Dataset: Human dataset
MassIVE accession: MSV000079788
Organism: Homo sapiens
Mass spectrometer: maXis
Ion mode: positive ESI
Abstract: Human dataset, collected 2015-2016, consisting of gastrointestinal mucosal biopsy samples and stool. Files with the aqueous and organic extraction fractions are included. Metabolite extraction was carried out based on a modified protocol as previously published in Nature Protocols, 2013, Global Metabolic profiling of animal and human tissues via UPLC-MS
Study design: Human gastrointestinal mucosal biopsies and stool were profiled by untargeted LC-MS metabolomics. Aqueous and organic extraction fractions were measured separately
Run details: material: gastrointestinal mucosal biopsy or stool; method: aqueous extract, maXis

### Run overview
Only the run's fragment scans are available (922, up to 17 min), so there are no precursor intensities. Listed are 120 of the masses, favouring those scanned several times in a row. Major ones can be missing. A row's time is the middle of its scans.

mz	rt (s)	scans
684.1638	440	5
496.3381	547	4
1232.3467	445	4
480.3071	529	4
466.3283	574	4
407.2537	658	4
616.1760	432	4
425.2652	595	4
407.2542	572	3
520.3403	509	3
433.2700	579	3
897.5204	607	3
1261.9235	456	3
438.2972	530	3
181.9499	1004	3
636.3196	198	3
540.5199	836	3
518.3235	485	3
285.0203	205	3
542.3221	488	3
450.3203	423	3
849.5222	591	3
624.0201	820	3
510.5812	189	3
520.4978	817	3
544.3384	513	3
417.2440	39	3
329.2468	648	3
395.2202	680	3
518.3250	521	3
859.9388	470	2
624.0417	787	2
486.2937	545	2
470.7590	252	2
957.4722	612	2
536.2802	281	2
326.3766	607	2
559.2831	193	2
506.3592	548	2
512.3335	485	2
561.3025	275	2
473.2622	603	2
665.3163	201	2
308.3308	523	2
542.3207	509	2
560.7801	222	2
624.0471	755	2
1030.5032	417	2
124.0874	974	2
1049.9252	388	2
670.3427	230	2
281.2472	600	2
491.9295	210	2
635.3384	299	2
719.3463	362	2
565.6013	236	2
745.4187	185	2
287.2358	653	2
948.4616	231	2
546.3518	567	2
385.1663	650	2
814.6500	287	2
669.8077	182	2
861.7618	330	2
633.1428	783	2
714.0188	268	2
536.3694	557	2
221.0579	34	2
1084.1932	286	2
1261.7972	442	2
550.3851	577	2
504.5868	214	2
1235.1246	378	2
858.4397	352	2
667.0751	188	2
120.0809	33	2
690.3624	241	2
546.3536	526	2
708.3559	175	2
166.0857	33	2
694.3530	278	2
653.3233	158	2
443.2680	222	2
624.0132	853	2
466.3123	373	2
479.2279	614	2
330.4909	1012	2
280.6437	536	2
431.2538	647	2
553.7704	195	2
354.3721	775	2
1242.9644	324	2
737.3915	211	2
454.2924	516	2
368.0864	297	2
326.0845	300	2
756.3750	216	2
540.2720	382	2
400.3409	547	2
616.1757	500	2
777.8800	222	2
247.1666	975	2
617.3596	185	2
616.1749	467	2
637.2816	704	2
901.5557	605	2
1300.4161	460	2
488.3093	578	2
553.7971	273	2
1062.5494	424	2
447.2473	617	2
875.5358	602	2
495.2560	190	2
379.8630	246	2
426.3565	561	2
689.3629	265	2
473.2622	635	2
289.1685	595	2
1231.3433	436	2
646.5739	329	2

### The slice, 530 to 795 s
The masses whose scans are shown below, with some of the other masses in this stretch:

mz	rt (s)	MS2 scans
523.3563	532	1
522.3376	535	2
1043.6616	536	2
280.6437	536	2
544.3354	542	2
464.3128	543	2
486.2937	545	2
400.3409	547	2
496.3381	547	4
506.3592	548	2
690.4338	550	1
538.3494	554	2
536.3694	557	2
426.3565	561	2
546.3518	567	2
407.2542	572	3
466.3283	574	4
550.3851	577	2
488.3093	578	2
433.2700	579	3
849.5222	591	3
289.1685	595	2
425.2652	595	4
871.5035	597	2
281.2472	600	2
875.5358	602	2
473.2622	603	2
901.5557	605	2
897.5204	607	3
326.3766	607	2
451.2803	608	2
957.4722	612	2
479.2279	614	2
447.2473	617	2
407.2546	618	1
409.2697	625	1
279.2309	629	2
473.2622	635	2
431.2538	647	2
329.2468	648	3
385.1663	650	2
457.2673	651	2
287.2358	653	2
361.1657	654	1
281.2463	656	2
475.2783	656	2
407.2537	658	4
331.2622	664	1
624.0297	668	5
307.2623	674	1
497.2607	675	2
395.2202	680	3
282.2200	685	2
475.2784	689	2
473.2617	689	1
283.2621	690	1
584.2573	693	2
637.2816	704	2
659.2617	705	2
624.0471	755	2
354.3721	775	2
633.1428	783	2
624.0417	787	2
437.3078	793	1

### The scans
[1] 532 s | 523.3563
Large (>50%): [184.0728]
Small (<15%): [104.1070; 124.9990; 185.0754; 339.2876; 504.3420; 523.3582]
Composition C26H53NO7P+; not identified further. What was isolated is the M+1 isotope of that ion.

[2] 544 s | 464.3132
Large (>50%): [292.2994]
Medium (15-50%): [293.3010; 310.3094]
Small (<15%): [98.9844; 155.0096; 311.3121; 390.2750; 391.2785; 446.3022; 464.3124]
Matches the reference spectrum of LPE O-18:2: C23H46NO6P, ion [M+H]+.
Peak formulas, by exact mass:
464.3124 = C23H47NO6P+ (precursor)
446.3022 = C23H45NO5P+ (loss of H2O)
390.2750 = C20H41NO4P+ (loss of C3H6O2)
310.3094 = C20H40NO+ (loss of C3H7O5P)
292.2994 = C20H38N+ (loss of C3H9O6P)
155.0096 = C3H8O5P+

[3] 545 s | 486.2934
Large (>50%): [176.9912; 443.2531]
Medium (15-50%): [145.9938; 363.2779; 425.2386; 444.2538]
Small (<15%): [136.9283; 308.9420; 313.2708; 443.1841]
Elutes with scan 2, and together they fit one molecule, C23H46NO6P, as [M+H]+ there and [M+Na]+ here. So this ion is probably C23H46NNaO6P+.
Peak formulas, by exact mass:
443.2531 = C21H41NaO6P+ (loss of C2H5N)
425.2386 = C21H39NaO5P+ (loss of C2H7NO)
313.2708 = C19H37O3+ (loss of C4H9NNaO3P)
176.9912 = C3H7NaO5P+

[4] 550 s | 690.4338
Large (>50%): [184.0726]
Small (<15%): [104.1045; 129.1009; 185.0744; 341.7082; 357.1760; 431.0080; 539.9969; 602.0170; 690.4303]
A weak lead: PS 29:2, C35H64NO10P, [M+H]+.
Peak formulas, by exact mass:
690.4303 = C35H65NO10P+ (precursor)
184.0726 = C5H15NO4P+

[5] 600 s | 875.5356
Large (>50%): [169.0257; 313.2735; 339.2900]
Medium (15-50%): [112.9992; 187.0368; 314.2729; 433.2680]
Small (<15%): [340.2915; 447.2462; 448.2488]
No formula scored well. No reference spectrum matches.

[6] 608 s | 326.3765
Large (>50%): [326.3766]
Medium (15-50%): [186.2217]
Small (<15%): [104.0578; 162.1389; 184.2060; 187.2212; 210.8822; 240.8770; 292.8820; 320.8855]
Tentatively Didecyl-dimethylammonium, CCCCCCCCCC[N+](C)(C)CCCCCCCCCC or a related isomer (C22H48N, [M]+).
Peak formulas, by exact mass:
326.3766 = C22H48N+ (precursor)
186.2217 = C12H28N+ (loss of C10H20)
184.2060 = C12H26N+ (loss of C10H22)

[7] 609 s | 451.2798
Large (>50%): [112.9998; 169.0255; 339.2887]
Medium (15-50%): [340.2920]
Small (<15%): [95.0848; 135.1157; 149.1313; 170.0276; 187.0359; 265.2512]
Tentatively CCCCCCCCC=CCCCCCCCC(=O)OCC(O)COP(=O)(O)OC or a related isomer (C22H43O7P, [M+H]+).
Peak formulas, by exact mass:
339.2887 = C21H39O3+ (loss of CH5O4P)
265.2512 = C18H33O+ (loss of C4H11O6P)
187.0359 = C4H12O6P+
169.0255 = C4H10O5P+
149.1313 = C11H17+
135.1157 = C10H15+
112.9998 = CH6O4P+
95.0848 = C7H11+

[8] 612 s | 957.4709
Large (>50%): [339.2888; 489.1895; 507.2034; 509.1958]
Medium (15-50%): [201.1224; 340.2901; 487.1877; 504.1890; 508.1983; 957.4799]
No formula scored well. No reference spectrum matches.

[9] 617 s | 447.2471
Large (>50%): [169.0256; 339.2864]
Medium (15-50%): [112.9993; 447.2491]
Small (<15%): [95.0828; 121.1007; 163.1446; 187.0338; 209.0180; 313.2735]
Tentative composition C20H41NaO7P+. Another ion of the same compound would help confirm this.
Peak formulas, by exact mass:
447.2491 = C20H41NaO7P+ (precursor)
339.2864 = C19H40NaO3+ (loss of CHO4P)
313.2735 = C19H37O3+ (loss of CH4NaO4P)
209.0180 = C4H11NaO6P+
121.1007 = C9H13+

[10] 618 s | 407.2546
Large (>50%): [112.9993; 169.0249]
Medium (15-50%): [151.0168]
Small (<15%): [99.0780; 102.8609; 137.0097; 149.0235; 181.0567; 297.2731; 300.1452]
Tentative composition C20H40O6P+. Another ion of the same compound would help confirm this.
Peak formulas, by exact mass:
169.0249 = C4H10O5P+
149.0235 = C8H5O3+
112.9993 = CH6O4P+

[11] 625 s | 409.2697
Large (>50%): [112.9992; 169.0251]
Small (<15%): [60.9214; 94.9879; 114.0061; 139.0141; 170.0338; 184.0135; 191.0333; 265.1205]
Formula candidates: C20H42O6P+ 0.26. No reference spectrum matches.

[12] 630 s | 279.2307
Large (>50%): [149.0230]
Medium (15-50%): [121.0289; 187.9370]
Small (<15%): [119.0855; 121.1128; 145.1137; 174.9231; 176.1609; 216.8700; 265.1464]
Composition C18H31O2+; not identified further. This scan alone may not settle the call. Much of the strong signal is not assigned to this ion.

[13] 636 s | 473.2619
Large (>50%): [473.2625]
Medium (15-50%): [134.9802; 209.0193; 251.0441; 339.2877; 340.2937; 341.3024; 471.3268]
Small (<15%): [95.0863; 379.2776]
Tentative composition C22H43NaO7P+. This scan alone may not settle the call.

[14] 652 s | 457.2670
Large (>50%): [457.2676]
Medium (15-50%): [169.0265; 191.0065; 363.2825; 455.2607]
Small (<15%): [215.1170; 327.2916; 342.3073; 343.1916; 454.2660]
Tentative composition C22H43NaO6P+. Another ion of the same compound would help confirm this.

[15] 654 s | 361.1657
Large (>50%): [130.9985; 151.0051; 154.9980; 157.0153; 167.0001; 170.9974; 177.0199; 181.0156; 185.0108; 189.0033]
Reads as metal adduct ion.

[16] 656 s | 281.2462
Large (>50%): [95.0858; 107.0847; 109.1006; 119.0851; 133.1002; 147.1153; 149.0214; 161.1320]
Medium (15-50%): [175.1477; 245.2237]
Ion C18H33O2+, likely [M+H]+ of C18H32O2; structure open.
Peak formulas, by exact mass:
245.2237 = C18H29+ (loss of 2 H2O)
147.1153 = C11H15+
133.1002 = C10H13+
119.0851 = C9H11+
109.1006 = C8H13+ (loss of C10H20O2)
107.0847 = C8H11+ (loss of C10H22O2)
95.0858 = C7H11+ (loss of C11H22O2)

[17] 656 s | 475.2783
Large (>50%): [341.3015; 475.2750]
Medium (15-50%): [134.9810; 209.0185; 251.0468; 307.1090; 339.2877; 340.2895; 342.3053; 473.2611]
Tentative composition C22H45NaO7P+.
Peak formulas, by exact mass:
475.2750 = C22H45NaO7P+ (precursor)
341.3015 = C21H41O3+ (loss of CH4NaO4P)
134.9810 = CH5NaO4P+
Structure candidates for C22H45O7P [M+Na]+, most likely first:
0.40 CCCCCCCCCCCCCCCCCC(=O)OCC(O)COP(=O)(O)OC
0.04 2-(2-phosphonooxyethoxy)ethyl octadecanoate, CCCCCCCCCCCCCCCCCC(=O)OCCOCCOP(=O)(O)O
0.56 none of these

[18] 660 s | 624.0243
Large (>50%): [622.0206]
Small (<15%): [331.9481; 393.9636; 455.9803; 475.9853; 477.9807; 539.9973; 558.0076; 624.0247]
Reads as inorganic or metal-containing ion. This scan alone may not settle the call.

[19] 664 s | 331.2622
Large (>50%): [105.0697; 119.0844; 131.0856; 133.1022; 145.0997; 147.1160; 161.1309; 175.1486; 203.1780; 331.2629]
Composition C22H35O2+; not identified further.
Peak formulas, by exact mass:
331.2629 = C22H35O2+ (precursor)
203.1780 = C15H23+ (loss of C7H12O2)
175.1486 = C13H19+ (loss of C9H16O2)
161.1309 = C12H17+ (loss of C10H18O2)
147.1160 = C11H15+ (loss of C11H20O2)
145.0997 = C11H13+ (loss of C11H22O2)
131.0856 = C10H11+
119.0844 = C9H11+
105.0697 = C8H9+

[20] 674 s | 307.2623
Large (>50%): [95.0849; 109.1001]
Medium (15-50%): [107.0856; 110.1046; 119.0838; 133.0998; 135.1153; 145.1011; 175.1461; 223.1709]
Ion C20H35O2+, likely [M+H]+ of C20H34O2; structure open. This scan alone may not settle the call.
Peak formulas, by exact mass:
175.1461 = C13H19+ (loss of C7H16O2)
145.1011 = C11H13+
135.1153 = C10H15+ (loss of C10H20O2)
133.0998 = C10H13+ (loss of C10H22O2)
119.0838 = C9H11+ (loss of C11H24O2)
109.1001 = C8H13+ (loss of C12H22O2)
107.0856 = C8H11+
95.0849 = C7H11+

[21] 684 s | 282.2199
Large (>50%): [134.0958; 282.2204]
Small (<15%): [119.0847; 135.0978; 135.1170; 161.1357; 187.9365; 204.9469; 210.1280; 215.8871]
Ion C20H28N+, likely [M+H]+ of C20H27N; structure open.
Peak formulas, by exact mass:
282.2204 = C20H28N+ (precursor)
210.1280 = C15H16N+ (loss of C5H12)
135.1170 = C10H15+ (loss of C10H13N)
134.0958 = C9H12N+ (loss of C11H16)
119.0847 = C9H11+ (loss of C11H17N)
Structure candidates for C20H27N [M+H]+, most likely first:
0.24 N-phenyl-4-(2,4,4-trimethylpentan-2-yl)aniline, CC(C)(C)CC(C)(C)c1ccc(Nc2ccccc2)cc1
0.23 DBDPA, CC(C)(C)c1ccc(Nc2ccc(C(C)(C)C)cc2)cc1
0.53 none of these

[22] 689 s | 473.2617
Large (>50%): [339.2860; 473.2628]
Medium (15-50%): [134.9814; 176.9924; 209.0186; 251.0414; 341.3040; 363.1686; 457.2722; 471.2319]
Tentative composition C22H43NaO7P+. This scan alone may not settle the call.
Peak formulas, by exact mass:
473.2628 = C22H43NaO7P+ (precursor)
341.3040 = C21H41O3+ (loss of CH2NaO4P)
176.9924 = C3H7NaO5P+
134.9814 = CH5NaO4P+
Structure candidates for C22H43O7P [M+Na]+, most likely first:
0.25 (2-methoxy-3-phosphonooxypropyl) (Z)-octadec-9-enoate, CCCCCCCCC=CCCCCCCCC(=O)OCC(COP(=O)(O)O)OC
0.17 CCCCCCCCC=CCCCCCCCC(=O)OCC(O)COP(=O)(O)OC
0.58 none of these

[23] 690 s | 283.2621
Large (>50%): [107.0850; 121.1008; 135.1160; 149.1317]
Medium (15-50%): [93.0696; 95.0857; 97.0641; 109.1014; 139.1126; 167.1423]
Composition C18H35O2+; not identified further. This scan alone may not settle the call.
Peak formulas, by exact mass:
167.1423 = C11H19O+ (loss of C7H16O)
149.1317 = C11H17+
139.1126 = C9H15O+ (loss of C9H20O)
135.1160 = C10H15+
121.1008 = C9H13+
109.1014 = C8H13+ (loss of C10H22O2)
107.0850 = C8H11+
97.0641 = C6H9O+ (loss of C12H26O)
95.0857 = C7H11+ (loss of C11H24O2)
93.0696 = C7H9+

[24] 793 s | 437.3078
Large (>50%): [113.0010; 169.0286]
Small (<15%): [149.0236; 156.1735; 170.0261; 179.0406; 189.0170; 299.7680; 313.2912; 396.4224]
Small ions: 156.1735 C10H22N+. No formula scored well. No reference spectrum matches.

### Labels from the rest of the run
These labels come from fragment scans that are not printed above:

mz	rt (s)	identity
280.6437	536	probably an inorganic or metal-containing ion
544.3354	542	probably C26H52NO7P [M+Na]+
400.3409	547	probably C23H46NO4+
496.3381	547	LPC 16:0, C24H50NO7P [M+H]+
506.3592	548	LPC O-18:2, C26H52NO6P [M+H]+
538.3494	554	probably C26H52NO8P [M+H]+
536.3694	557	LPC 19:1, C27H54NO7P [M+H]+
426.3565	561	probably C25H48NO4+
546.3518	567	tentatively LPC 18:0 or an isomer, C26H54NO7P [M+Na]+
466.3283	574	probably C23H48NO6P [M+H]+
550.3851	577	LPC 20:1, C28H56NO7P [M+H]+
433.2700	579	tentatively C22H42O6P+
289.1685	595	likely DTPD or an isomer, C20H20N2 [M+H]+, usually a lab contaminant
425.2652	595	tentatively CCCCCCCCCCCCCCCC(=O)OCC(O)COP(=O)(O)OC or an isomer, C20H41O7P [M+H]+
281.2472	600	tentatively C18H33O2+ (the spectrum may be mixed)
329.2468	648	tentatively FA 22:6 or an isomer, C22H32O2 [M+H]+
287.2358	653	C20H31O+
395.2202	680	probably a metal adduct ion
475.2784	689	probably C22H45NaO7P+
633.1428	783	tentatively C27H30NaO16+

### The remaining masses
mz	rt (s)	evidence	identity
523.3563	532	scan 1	perhaps an isotope peak of C26H53NO7P+
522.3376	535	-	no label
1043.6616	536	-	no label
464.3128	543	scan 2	putatively LPE O-18:2, C23H46NO6P [M+H]+
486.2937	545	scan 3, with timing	probably [M+Na]+ of the molecule that gives 464.3128 (putatively LPE O-18:2)
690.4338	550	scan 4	tentatively PS 29:2, C35H64NO10P [M+H]+
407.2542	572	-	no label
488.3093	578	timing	probably [M+Na]+ of the molecule that gives 466.3283 (C23H48NO6P)
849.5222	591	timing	probably [2M+H]+ of the molecule that gives 425.2652 (tentatively CCCCCCCCCCCCCCCC(=O)OCC(O)COP(=O)(O)OC or an isomer)
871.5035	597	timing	probably [2M+Na]+ of the molecule that gives 425.2652 (tentatively CCCCCCCCCCCCCCCC(=O)OCC(O)COP(=O)(O)OC or an isomer)
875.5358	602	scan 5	no label
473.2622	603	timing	probably [M+Na]+ of the molecule that gives 451.2803 (tentatively CCCCCCCCC=CCCCCCCCC(=O)OCC(O)COP(=O)(O)OC or an isomer)
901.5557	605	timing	probably [2M+H]+ of the molecule that gives 451.2803 (tentatively CCCCCCCCC=CCCCCCCCC(=O)OCC(O)COP(=O)(O)OC or an isomer)
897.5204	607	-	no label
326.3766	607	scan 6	tentatively Didecyl-dimethylammonium or an isomer, C22H48N [M]+, usually a lab contaminant
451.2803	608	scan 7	tentatively CCCCCCCCC=CCCCCCCCC(=O)OCC(O)COP(=O)(O)OC or an isomer, C22H43O7P [M+H]+
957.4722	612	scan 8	no label
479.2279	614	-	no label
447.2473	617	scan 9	tentatively C20H41NaO7P+
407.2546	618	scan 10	tentatively C20H40O6P+
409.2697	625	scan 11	no label
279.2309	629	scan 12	probably C18H31O2+ (the spectrum may be mixed)
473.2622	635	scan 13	tentatively C22H43NaO7P+
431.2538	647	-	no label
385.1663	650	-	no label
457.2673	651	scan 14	tentatively C22H43NaO6P+
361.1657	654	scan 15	probably a metal adduct ion
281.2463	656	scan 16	probably C18H32O2 [M+H]+
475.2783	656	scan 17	tentatively C22H45NaO7P+
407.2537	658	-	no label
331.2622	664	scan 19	C22H35O2+
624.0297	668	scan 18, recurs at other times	probably an inorganic or metal-containing ion (perhaps background, or a peak's tail)
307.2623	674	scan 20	probably C20H34O2 [M+H]+
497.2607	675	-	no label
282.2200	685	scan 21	probably C20H27N [M+H]+
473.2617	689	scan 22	tentatively C22H43NaO7P+
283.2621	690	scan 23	probably C18H35O2+
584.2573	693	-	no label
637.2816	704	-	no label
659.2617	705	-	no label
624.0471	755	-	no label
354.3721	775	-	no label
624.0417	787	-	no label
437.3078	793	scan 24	no label

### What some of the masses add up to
- At 543 s, 2 masses probably come from one molecule, putatively LPE O-18:2 (C23H46NO6P): 464.3128 [M+H]+ and 486.2937 [M+Na]+.
- At 574 s, 2 masses probably come from one molecule, C23H48NO6P: 466.3283 [M+H]+ and 488.3093 [M+Na]+.
- At 595 s, 3 masses probably come from one molecule, tentatively CCCCCCCCCCCCCCCC(=O)OCC(O)COP(=O)(O)OC or an isomer (C20H41O7P): 425.2652 [M+H]+, 849.5222 [2M+H]+ and 871.5035 [2M+Na]+.
- At 608 s, 3 masses probably come from one molecule, tentatively CCCCCCCCC=CCCCCCCCC(=O)OCC(O)COP(=O)(O)OC or an isomer (C22H43O7P): 451.2803 [M+H]+, 473.2622 [M+Na]+ and 901.5557 [2M+H]+.